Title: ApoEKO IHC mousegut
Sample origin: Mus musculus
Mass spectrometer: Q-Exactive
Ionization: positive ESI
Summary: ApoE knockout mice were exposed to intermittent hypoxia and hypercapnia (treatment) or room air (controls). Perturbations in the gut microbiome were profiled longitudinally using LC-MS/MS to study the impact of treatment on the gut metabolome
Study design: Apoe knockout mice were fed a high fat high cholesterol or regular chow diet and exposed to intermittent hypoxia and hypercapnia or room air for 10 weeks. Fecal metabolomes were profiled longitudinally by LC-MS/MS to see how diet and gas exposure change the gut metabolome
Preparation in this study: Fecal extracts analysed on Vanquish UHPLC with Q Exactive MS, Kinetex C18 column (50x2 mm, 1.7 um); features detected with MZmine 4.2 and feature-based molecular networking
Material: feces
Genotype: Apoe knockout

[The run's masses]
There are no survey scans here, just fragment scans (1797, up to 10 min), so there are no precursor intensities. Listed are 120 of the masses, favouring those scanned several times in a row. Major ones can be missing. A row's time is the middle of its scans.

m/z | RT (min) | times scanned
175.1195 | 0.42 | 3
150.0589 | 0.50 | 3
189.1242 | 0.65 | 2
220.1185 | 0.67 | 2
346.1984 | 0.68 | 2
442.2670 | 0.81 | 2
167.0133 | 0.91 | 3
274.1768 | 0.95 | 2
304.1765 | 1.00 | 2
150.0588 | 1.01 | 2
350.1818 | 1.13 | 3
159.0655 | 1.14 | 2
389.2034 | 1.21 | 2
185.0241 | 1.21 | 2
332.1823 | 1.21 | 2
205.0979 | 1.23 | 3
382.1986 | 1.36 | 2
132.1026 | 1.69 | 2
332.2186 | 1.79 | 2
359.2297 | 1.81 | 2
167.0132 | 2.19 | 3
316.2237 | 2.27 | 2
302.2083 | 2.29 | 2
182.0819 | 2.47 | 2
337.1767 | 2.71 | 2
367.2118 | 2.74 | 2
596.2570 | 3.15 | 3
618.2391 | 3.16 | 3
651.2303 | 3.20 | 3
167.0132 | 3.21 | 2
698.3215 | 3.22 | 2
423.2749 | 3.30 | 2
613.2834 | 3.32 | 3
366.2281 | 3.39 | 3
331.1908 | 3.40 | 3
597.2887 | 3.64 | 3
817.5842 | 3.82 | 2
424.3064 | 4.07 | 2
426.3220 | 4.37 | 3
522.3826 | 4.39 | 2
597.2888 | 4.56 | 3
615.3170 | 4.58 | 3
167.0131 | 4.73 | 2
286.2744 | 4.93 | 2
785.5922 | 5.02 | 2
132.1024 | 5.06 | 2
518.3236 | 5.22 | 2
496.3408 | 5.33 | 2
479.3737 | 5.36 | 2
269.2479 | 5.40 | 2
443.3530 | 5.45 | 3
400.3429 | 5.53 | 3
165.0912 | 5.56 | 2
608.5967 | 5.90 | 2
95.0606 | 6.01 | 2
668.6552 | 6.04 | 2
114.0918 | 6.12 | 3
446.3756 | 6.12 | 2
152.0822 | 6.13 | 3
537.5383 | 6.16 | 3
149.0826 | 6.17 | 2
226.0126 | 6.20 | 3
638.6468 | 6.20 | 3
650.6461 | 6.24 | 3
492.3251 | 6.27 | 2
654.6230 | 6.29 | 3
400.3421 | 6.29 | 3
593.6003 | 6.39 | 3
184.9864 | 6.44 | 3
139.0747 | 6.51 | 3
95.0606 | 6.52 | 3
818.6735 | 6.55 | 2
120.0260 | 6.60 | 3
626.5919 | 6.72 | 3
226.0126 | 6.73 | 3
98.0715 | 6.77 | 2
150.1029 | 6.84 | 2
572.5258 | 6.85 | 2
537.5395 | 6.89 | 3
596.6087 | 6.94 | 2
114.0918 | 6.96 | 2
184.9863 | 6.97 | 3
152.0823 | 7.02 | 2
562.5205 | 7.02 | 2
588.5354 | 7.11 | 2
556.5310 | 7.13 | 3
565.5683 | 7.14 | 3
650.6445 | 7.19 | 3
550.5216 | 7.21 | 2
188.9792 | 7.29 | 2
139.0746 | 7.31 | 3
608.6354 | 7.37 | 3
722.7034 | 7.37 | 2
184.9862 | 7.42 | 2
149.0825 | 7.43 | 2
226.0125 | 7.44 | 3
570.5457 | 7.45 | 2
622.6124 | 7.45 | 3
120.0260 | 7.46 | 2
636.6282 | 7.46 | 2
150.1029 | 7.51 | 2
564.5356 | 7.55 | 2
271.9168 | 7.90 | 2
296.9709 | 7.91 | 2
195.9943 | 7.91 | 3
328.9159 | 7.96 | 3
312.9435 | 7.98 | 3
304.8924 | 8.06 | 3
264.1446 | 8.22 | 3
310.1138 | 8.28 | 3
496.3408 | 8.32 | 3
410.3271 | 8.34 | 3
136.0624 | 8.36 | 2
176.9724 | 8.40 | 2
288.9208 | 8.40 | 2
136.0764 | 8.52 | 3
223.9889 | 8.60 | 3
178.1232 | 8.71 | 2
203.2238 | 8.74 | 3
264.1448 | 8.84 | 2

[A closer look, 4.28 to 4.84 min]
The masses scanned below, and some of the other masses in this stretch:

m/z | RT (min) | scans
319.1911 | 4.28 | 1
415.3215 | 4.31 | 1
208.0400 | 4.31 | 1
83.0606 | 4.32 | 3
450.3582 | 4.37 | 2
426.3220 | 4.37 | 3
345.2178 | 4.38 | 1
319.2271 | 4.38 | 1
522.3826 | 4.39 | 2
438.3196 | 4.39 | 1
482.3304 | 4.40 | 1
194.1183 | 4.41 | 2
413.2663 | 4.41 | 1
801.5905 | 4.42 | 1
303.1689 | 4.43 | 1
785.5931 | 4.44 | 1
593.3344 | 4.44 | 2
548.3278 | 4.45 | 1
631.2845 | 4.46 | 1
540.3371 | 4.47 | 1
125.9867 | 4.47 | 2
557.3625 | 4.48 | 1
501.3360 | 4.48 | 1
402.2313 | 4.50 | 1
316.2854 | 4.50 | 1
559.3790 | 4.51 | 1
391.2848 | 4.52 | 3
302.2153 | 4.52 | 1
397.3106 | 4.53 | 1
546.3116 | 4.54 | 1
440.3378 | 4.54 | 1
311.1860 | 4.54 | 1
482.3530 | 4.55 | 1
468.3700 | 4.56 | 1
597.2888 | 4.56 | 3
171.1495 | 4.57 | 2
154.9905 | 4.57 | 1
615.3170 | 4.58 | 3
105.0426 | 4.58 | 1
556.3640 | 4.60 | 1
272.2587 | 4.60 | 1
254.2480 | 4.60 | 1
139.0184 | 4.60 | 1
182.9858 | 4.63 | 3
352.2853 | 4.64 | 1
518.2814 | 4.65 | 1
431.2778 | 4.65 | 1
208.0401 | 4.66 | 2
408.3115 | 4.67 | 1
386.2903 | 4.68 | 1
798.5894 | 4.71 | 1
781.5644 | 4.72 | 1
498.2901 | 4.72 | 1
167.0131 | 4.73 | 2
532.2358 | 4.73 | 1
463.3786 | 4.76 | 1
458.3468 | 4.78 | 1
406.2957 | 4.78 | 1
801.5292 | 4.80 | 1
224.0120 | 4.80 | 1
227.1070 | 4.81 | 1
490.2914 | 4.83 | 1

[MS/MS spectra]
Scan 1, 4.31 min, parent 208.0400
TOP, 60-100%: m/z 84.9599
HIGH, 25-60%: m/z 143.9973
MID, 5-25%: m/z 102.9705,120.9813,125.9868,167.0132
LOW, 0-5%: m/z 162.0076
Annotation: Likely calcium adduct ion: CaC7H10N3O2+. (p = 0.80)

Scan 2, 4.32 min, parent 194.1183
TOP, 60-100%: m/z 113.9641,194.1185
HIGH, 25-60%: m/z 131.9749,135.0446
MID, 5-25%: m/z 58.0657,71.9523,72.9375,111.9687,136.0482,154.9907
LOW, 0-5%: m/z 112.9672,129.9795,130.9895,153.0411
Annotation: Tentative composition C11H16NO2+. A better scan would help confirm this. Much of the strong signal is not assigned to this ion.

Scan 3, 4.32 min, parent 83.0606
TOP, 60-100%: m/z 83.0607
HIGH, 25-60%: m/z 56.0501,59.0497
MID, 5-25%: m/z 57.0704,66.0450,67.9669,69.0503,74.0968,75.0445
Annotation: Tentatively Fomepizole, Cc1cn[nH]c1 (C4H6N2, [M+H]+).

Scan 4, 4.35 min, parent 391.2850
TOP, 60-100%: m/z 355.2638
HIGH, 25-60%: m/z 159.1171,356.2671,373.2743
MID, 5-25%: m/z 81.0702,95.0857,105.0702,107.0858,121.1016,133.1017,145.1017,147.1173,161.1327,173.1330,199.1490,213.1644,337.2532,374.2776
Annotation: [M+H-H2O]+ of C24H40O5; probably cholic acid, CC(CCC(=O)O)C1CCC2C3C(O)CC4CC(O)CCC4(C)C3CC(O)C12C or a near isomer. (p = 0.74). Class: Steroids and steroid derivatives.
Structure candidates, most likely first:
cholic acid, CC(CCC(=O)O)C1CCC2C3C(O)CC4CC(O)CCC4(C)C3CC(O)C12C as [M+H-H2O]+ (35%)
CC(CCC(=O)O)C1CCC2C3CCC4CC(O)CCC4(C)C34OC4CC12C as [M+H]+ (4%)
3beta-Hydroxy-11-oxo-5beta-cholan-24-oic Acid, CC(CCC(=O)O)C1CCC2C3CCC4CC(O)CCC4(C)C3C(=O)CC12C as [M+H]+ (4%)
CC(CCC(=O)O)C1CCC2C3C(O)CC4CC(O)CCC4(C)C3C(O)CC12C as [M+H-H2O]+ (4%)
3alpha,12alpha,15alpha-Trihydroxy-5beta-cholan-24-oic Acid, CC(CCC(=O)O)C1CC(O)C2C3CCC4CC(O)CCC4(C)C3CC(O)C12C as [M+H-H2O]+ (4%)
none of these (49%)

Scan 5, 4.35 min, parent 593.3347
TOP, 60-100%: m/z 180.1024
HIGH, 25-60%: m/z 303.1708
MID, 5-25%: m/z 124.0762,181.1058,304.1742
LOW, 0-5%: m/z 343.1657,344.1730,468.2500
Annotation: Tentatively Urobilinogen, CCC1=C(C)C(Cc2[nH]c(Cc3[nH]c(CC4NC(=O)C(C)=C4CC)c(C)c3CCC(=O)O)c(CCC(=O)O)c2C)NC1=O (C33H44N4O6, [M+H]+). (p = 0.65). Class: Tetrapyrroles and derivatives.
Structure candidates for C33H44N4O6 [M+H]+, most likely first:
Urobilinogen, CCC1=C(C)C(Cc2[nH]c(Cc3[nH]c(CC4NC(=O)C(C)=C4CC)c(C)c3CCC(=O)O)c(CCC(=O)O)c2C)NC1=O (65%)
CCC1=C(C)C(Cc2[nH]c(Cc3[nH]c(CC4NC(=O)C(CC)=C4C)c(C)c3CCC(=O)O)c(CCC(=O)O)c2C)NC1=O (6%)
none of these (29%)

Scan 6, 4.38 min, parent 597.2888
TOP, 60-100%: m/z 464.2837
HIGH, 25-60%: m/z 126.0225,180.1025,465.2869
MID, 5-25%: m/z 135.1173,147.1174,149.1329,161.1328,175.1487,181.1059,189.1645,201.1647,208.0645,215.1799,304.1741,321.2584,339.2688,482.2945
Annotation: [M+NH4]+ of C26H45NO9S2; probably Taurochenodeoxycholic acid 3-sulfate, CC(CCC(=O)NCCS(=O)(=O)O)C1CCC2C3C(O)CC4CC(OS(=O)(=O)O)CCC4(C)C3CCC12C or a near isomer. (p = 0.90).
Structure candidates for C26H45NO9S2 [M+NH4]+, most likely first:
Taurochenodeoxycholic acid 3-sulfate, CC(CCC(=O)NCCS(=O)(=O)O)C1CCC2C3C(O)CC4CC(OS(=O)(=O)O)CCC4(C)C3CCC12C (38%)
Taurochenodeoxycholic acid 7-sulfate, CC(CCC(=O)NCCS(=O)(=O)O)C1CCC2C3C(OS(=O)(=O)O)CC4CC(O)CCC4(C)C3CCC12C (12%)
taurodeoxycholic acid 3-sulfate, CC(CCC(=O)NCCS(=O)(=O)O)C1CCC2C3CCC4CC(OS(=O)(=O)O)CCC4(C)C3CC(O)C12C (9%)
none of these (41%)

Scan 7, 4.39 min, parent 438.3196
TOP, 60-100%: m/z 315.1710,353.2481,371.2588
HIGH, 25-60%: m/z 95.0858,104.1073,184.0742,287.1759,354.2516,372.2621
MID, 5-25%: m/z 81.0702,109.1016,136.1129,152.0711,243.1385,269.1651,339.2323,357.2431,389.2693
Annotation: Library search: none. No confident formula. Low-mass fragments fit 136.1129 C9H14N+, 109.1016 C8H13+, 104.1073 C5H14NO+, 95.0858 C7H11+, 81.0702 C6H9+.

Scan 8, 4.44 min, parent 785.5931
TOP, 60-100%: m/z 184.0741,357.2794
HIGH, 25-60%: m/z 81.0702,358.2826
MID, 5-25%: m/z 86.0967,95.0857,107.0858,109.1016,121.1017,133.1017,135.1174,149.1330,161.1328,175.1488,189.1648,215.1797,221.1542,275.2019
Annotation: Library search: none. No confident formula. Low-mass fragments fit 161.1328 C12H17+, 149.1330 C11H17+, 135.1174 C10H15+, 86.0967 C5H12N+, 81.0702 C6H9+.

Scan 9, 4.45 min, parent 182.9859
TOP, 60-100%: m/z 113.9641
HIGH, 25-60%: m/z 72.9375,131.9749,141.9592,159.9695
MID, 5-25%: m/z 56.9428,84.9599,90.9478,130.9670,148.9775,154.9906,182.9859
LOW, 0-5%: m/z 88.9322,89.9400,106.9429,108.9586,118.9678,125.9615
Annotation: Likely inorganic or metal-containing ion. (p = 0.80)

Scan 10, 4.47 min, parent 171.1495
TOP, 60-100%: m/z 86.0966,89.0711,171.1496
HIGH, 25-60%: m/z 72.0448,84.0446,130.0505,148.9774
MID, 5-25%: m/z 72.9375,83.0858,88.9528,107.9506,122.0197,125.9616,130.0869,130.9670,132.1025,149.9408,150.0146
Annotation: Ion C9H19N2O+, likely [M+H]+ of C9H18N2O; structure open. A better scan would help confirm this. (p = 0.86)

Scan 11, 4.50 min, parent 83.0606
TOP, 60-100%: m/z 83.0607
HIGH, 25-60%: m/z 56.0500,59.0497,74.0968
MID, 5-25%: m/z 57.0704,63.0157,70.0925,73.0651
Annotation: Tentatively Fomepizole, Cc1cn[nH]c1 (C4H6N2, [M+H]+).

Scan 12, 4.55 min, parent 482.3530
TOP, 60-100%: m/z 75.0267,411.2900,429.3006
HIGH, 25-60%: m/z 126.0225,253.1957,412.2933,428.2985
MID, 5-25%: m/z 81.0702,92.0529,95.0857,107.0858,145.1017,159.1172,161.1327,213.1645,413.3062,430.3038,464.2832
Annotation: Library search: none. No confident formula. Low-mass fragments fit 161.1327 C12H17+, 159.1172 C12H15+, 145.1017 C11H13+, 107.0858 C8H11+, 95.0857 C7H11+.

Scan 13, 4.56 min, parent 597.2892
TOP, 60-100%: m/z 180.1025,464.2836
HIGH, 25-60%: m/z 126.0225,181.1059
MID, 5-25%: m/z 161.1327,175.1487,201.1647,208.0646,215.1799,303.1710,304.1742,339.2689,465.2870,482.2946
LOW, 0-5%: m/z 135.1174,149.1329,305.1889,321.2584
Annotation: [M+NH4]+ of C26H45NO9S2; probably Taurochenodeoxycholic acid 3-sulfate, CC(CCC(=O)NCCS(=O)(=O)O)C1CCC2C3C(O)CC4CC(OS(=O)(=O)O)CCC4(C)C3CCC12C or a near isomer. (p = 0.79).
Structure candidates for C26H45NO9S2 [M+NH4]+, most likely first:
Taurochenodeoxycholic acid 3-sulfate, CC(CCC(=O)NCCS(=O)(=O)O)C1CCC2C3C(O)CC4CC(OS(=O)(=O)O)CCC4(C)C3CCC12C (44%)
Taurochenodeoxycholic acid 7-sulfate, CC(CCC(=O)NCCS(=O)(=O)O)C1CCC2C3C(OS(=O)(=O)O)CC4CC(O)CCC4(C)C3CCC12C (8%)
taurodeoxycholic acid 3-sulfate, CC(CCC(=O)NCCS(=O)(=O)O)C1CCC2C3CCC4CC(OS(=O)(=O)O)CCC4(C)C3CC(O)C12C (7%)
none of these (41%)

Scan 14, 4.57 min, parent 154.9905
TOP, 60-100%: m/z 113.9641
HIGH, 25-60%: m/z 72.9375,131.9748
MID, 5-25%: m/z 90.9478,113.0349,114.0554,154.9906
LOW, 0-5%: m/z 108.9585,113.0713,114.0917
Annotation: Likely inorganic or metal-containing ion. (p = 0.80)

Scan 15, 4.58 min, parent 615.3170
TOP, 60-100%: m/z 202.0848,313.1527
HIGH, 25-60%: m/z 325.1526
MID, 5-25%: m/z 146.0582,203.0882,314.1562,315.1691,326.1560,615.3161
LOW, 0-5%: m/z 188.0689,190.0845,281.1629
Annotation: Fragments: 315.1691 C16H24N2NaO3+, 202.0848 C10H13NNaO2+, 190.0845 C9H13NNaO2+, 146.0582 C7H9NNaO+. [M+Na]+ of C33H44N4O6, probably Urobilinogen, CCC1=C(C)C(Cc2[nH]c(Cc3[nH]c(CC4NC(=O)C(C)=C4CC)c(C)c3CCC(=O)O)c(CCC(=O)O)c2C)NC1=O. (p = 0.73).
Structure candidates for C33H44N4O6 [M+Na]+, most likely first:
Urobilinogen, CCC1=C(C)C(Cc2[nH]c(Cc3[nH]c(CC4NC(=O)C(C)=C4CC)c(C)c3CCC(=O)O)c(CCC(=O)O)c2C)NC1=O (73%)
CCC1=C(C)C(Cc2[nH]c(Cc3[nH]c(CC4NC(=O)C(CC)=C4C)c(C)c3CCC(=O)O)c(CCC(=O)O)c2C)NC1=O (8%)
none of these (19%)

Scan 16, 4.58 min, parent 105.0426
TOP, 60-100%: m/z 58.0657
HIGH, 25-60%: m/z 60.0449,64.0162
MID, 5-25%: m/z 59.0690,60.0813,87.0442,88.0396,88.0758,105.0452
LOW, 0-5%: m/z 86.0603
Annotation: The ion is C4H6N2Na+. This ion alone may not settle the call. Much of the strong signal is not assigned to this ion.

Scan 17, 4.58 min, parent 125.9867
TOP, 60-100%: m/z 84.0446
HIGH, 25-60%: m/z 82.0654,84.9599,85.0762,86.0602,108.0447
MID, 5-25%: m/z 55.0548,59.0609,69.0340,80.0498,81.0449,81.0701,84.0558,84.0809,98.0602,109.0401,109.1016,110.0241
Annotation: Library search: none. No confident formula.

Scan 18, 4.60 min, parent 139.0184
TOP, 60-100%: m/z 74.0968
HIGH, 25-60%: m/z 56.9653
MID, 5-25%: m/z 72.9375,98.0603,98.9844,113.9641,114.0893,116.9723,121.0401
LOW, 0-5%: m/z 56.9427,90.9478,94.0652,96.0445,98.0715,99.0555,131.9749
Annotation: Likely inorganic or metal-containing ion. A better scan would help confirm this. (p = 0.78)

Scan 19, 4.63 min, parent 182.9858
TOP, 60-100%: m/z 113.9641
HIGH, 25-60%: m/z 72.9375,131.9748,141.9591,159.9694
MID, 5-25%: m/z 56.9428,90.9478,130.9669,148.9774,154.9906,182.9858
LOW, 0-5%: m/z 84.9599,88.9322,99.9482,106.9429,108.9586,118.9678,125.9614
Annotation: Likely inorganic or metal-containing ion. (p = 0.80)

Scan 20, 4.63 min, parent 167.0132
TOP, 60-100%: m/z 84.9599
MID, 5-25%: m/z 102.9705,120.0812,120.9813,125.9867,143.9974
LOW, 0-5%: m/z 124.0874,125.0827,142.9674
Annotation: Likely calcium adduct ion: CaC5H7N2O2+. (p = 0.86)

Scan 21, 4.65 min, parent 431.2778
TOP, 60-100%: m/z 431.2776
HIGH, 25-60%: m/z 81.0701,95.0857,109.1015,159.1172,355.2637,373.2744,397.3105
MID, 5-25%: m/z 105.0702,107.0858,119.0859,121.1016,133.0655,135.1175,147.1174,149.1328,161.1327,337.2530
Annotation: Peaks explained: 373.2744 C24H37O3+, 355.2637 C24H35O2+, 159.1172 C12H15+, 81.0701 C6H9+. Ion C24H40NaO5+, likely [M+Na]+ of C24H40O5; structure open. (p = 0.99). Class: Steroids and steroid derivatives.
Structure candidates for C24H40O5 [M+Na]+, most likely first:
3alpha,11beta,12beta-Trihydroxy-5beta-cholan-24-oic Acid, CC(CCC(=O)O)C1CCC2C3CCC4CC(O)CCC4(C)C3C(O)C(O)C12C (10%)
CC(CCC(=O)O)C1CCC2C3C(O)CC4CC(O)CCC4(C)C3C(O)CC12C (6%)
Muricholic acid, CC(CCC(=O)O)C1CCC2C3C(O)C(O)C4CC(O)CCC4(C)C3CCC12C (5%)
1,3,12-Trihydroxycholan-24-oic acid, CC(CCC(=O)O)C1CCC2C3CCC4CC(O)CC(O)C4(C)C3CC(O)C12C (4%)
cholic acid, CC(CCC(=O)O)C1CCC2C3C(O)CC4CC(O)CCC4(C)C3CC(O)C12C (4%)
none of these (71%)

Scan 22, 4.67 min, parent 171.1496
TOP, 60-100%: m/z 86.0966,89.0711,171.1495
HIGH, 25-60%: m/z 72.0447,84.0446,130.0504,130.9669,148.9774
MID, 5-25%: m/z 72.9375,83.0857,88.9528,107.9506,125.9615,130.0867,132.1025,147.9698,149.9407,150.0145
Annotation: Ion C9H19N2O+, likely [M+H]+ of C9H18N2O; structure open. A better scan would help confirm this. (p = 0.85)

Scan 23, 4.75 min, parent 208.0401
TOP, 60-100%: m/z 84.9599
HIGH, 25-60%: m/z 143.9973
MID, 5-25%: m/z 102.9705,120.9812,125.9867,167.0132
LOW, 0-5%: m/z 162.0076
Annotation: Likely calcium adduct ion: CaC7H10N3O2+. (p = 0.80)

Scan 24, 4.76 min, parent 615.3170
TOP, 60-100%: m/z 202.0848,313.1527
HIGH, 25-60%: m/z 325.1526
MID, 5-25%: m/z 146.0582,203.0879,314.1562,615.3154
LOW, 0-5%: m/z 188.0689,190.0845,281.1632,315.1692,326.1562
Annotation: [M+Na]+ of C33H44N4O6, probably Urobilinogen, CCC1=C(C)C(Cc2[nH]c(Cc3[nH]c(CC4NC(=O)C(C)=C4CC)c(C)c3CCC(=O)O)c(CCC(=O)O)c2C)NC1=O. (p = 0.73).
Structure candidates for C33H44N4O6 [M+Na]+, most likely first:
Urobilinogen, CCC1=C(C)C(Cc2[nH]c(Cc3[nH]c(CC4NC(=O)C(C)=C4CC)c(C)c3CCC(=O)O)c(CCC(=O)O)c2C)NC1=O (73%)
CCC1=C(C)C(Cc2[nH]c(Cc3[nH]c(CC4NC(=O)C(CC)=C4C)c(C)c3CCC(=O)O)c(CCC(=O)O)c2C)NC1=O (8%)
none of these (19%)

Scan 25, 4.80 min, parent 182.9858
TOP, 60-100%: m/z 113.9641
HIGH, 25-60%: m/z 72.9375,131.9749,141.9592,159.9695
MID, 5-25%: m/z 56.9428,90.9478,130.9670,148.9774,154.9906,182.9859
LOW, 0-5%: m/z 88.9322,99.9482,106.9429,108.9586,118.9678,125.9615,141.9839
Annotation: Likely inorganic or metal-containing ion. (p = 0.80)

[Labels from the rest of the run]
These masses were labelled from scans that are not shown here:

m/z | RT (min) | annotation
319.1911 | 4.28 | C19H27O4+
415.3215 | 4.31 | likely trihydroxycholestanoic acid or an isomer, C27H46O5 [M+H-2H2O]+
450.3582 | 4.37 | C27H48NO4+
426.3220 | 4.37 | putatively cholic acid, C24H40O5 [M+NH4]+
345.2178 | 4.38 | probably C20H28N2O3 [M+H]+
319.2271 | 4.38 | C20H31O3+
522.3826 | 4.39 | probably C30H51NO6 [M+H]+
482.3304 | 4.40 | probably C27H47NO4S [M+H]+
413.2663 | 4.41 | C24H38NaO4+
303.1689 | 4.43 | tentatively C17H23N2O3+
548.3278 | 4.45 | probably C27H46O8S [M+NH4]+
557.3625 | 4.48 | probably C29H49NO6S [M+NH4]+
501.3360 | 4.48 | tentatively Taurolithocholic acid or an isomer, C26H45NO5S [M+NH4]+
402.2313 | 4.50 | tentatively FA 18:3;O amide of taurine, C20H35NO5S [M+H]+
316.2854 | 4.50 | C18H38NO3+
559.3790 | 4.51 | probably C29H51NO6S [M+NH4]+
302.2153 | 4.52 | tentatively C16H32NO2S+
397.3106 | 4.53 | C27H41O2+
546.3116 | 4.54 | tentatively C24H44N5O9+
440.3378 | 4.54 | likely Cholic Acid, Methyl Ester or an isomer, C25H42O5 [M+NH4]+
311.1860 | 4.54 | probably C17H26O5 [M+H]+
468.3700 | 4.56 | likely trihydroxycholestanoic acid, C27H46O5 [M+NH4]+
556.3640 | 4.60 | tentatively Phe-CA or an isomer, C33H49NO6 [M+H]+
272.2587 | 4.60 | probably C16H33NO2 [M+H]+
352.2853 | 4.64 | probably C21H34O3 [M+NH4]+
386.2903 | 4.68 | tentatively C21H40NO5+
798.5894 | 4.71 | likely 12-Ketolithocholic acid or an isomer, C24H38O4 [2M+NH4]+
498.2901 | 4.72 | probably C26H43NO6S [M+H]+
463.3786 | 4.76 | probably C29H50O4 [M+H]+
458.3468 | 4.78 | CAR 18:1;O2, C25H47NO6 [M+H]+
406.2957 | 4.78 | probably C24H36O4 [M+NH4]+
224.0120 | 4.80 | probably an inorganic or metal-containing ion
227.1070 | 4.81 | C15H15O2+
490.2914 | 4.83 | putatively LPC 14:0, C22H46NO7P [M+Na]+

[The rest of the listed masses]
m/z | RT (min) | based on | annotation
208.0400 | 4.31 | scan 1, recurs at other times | probably a calcium adduct ion (perhaps background, or a peak's tail)
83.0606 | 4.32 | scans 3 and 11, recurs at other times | tentatively Fomepizole, C4H6N2 [M+H]+ (perhaps background, or a peak's tail)
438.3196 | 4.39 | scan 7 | unassigned
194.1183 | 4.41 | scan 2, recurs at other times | tentatively C11H16NO2+ (the spectrum may be mixed) (perhaps background, or a peak's tail)
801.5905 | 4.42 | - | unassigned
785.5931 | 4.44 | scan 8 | unassigned
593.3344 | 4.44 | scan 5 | tentatively Urobilinogen, C33H44N4O6 [M+H]+
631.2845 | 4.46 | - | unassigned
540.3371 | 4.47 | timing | probably [M+H]+ of the molecule that gives 557.3625 (C29H49NO6S)
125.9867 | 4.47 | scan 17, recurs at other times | unassigned (perhaps background, or a peak's tail)
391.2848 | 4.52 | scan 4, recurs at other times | likely cholic acid or an isomer, C24H40O5 [M+H-H2O]+ (perhaps background, or a peak's tail)
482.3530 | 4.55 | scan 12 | unassigned
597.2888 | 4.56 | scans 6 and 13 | likely Taurochenodeoxycholic acid 3-sulfate or an isomer, C26H45NO9S2 [M+NH4]+
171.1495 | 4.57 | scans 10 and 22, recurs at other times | probably C9H18N2O [M+H]+ (perhaps background, or a peak's tail)
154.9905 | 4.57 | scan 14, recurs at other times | probably an inorganic or metal-containing ion (perhaps background, or a peak's tail)
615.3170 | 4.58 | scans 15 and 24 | likely Urobilinogen, C33H44N4O6 [M+Na]+
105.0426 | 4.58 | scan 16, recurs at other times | probably C4H6N2Na+ (the spectrum may be mixed) (perhaps background, or a peak's tail)
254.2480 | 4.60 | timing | probably [M+H-H2O]+ of the molecule that gives 272.2587 (C16H33NO2)
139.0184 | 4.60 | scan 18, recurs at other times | probably an inorganic or metal-containing ion (perhaps background, or a peak's tail)
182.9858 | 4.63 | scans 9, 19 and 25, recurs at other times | probably an inorganic or metal-containing ion (perhaps background, or a peak's tail)
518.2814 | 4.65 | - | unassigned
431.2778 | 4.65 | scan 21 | probably C24H40O5 [M+Na]+
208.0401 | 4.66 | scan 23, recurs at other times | probably a calcium adduct ion (perhaps background, or a peak's tail)
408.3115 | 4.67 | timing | probably [M+NH4]+ of the molecule that gives 798.5894 (likely 12-Ketolithocholic acid or an isomer)
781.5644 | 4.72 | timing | probably [2M+H]+ of the molecule that gives 798.5894 (likely 12-Ketolithocholic acid or an isomer)
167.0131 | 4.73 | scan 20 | probably a calcium adduct ion
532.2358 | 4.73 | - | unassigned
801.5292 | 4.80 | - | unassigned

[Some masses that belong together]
- At 4.48 min, 2 masses probably come from one molecule, C29H49NO6S: 557.3625 [M+NH4]+ and 540.3371 [M+H]+.
- At 4.60 min, 2 masses probably come from one molecule, C16H33NO2: 272.2587 [M+H]+ and 254.2480 [M+H-H2O]+.
- At 4.71 min, 3 masses probably come from one molecule, likely 12-Ketolithocholic acid or an isomer (C24H38O4): 798.5894 [2M+NH4]+, 408.3115 [M+NH4]+ and 781.5644 [2M+H]+.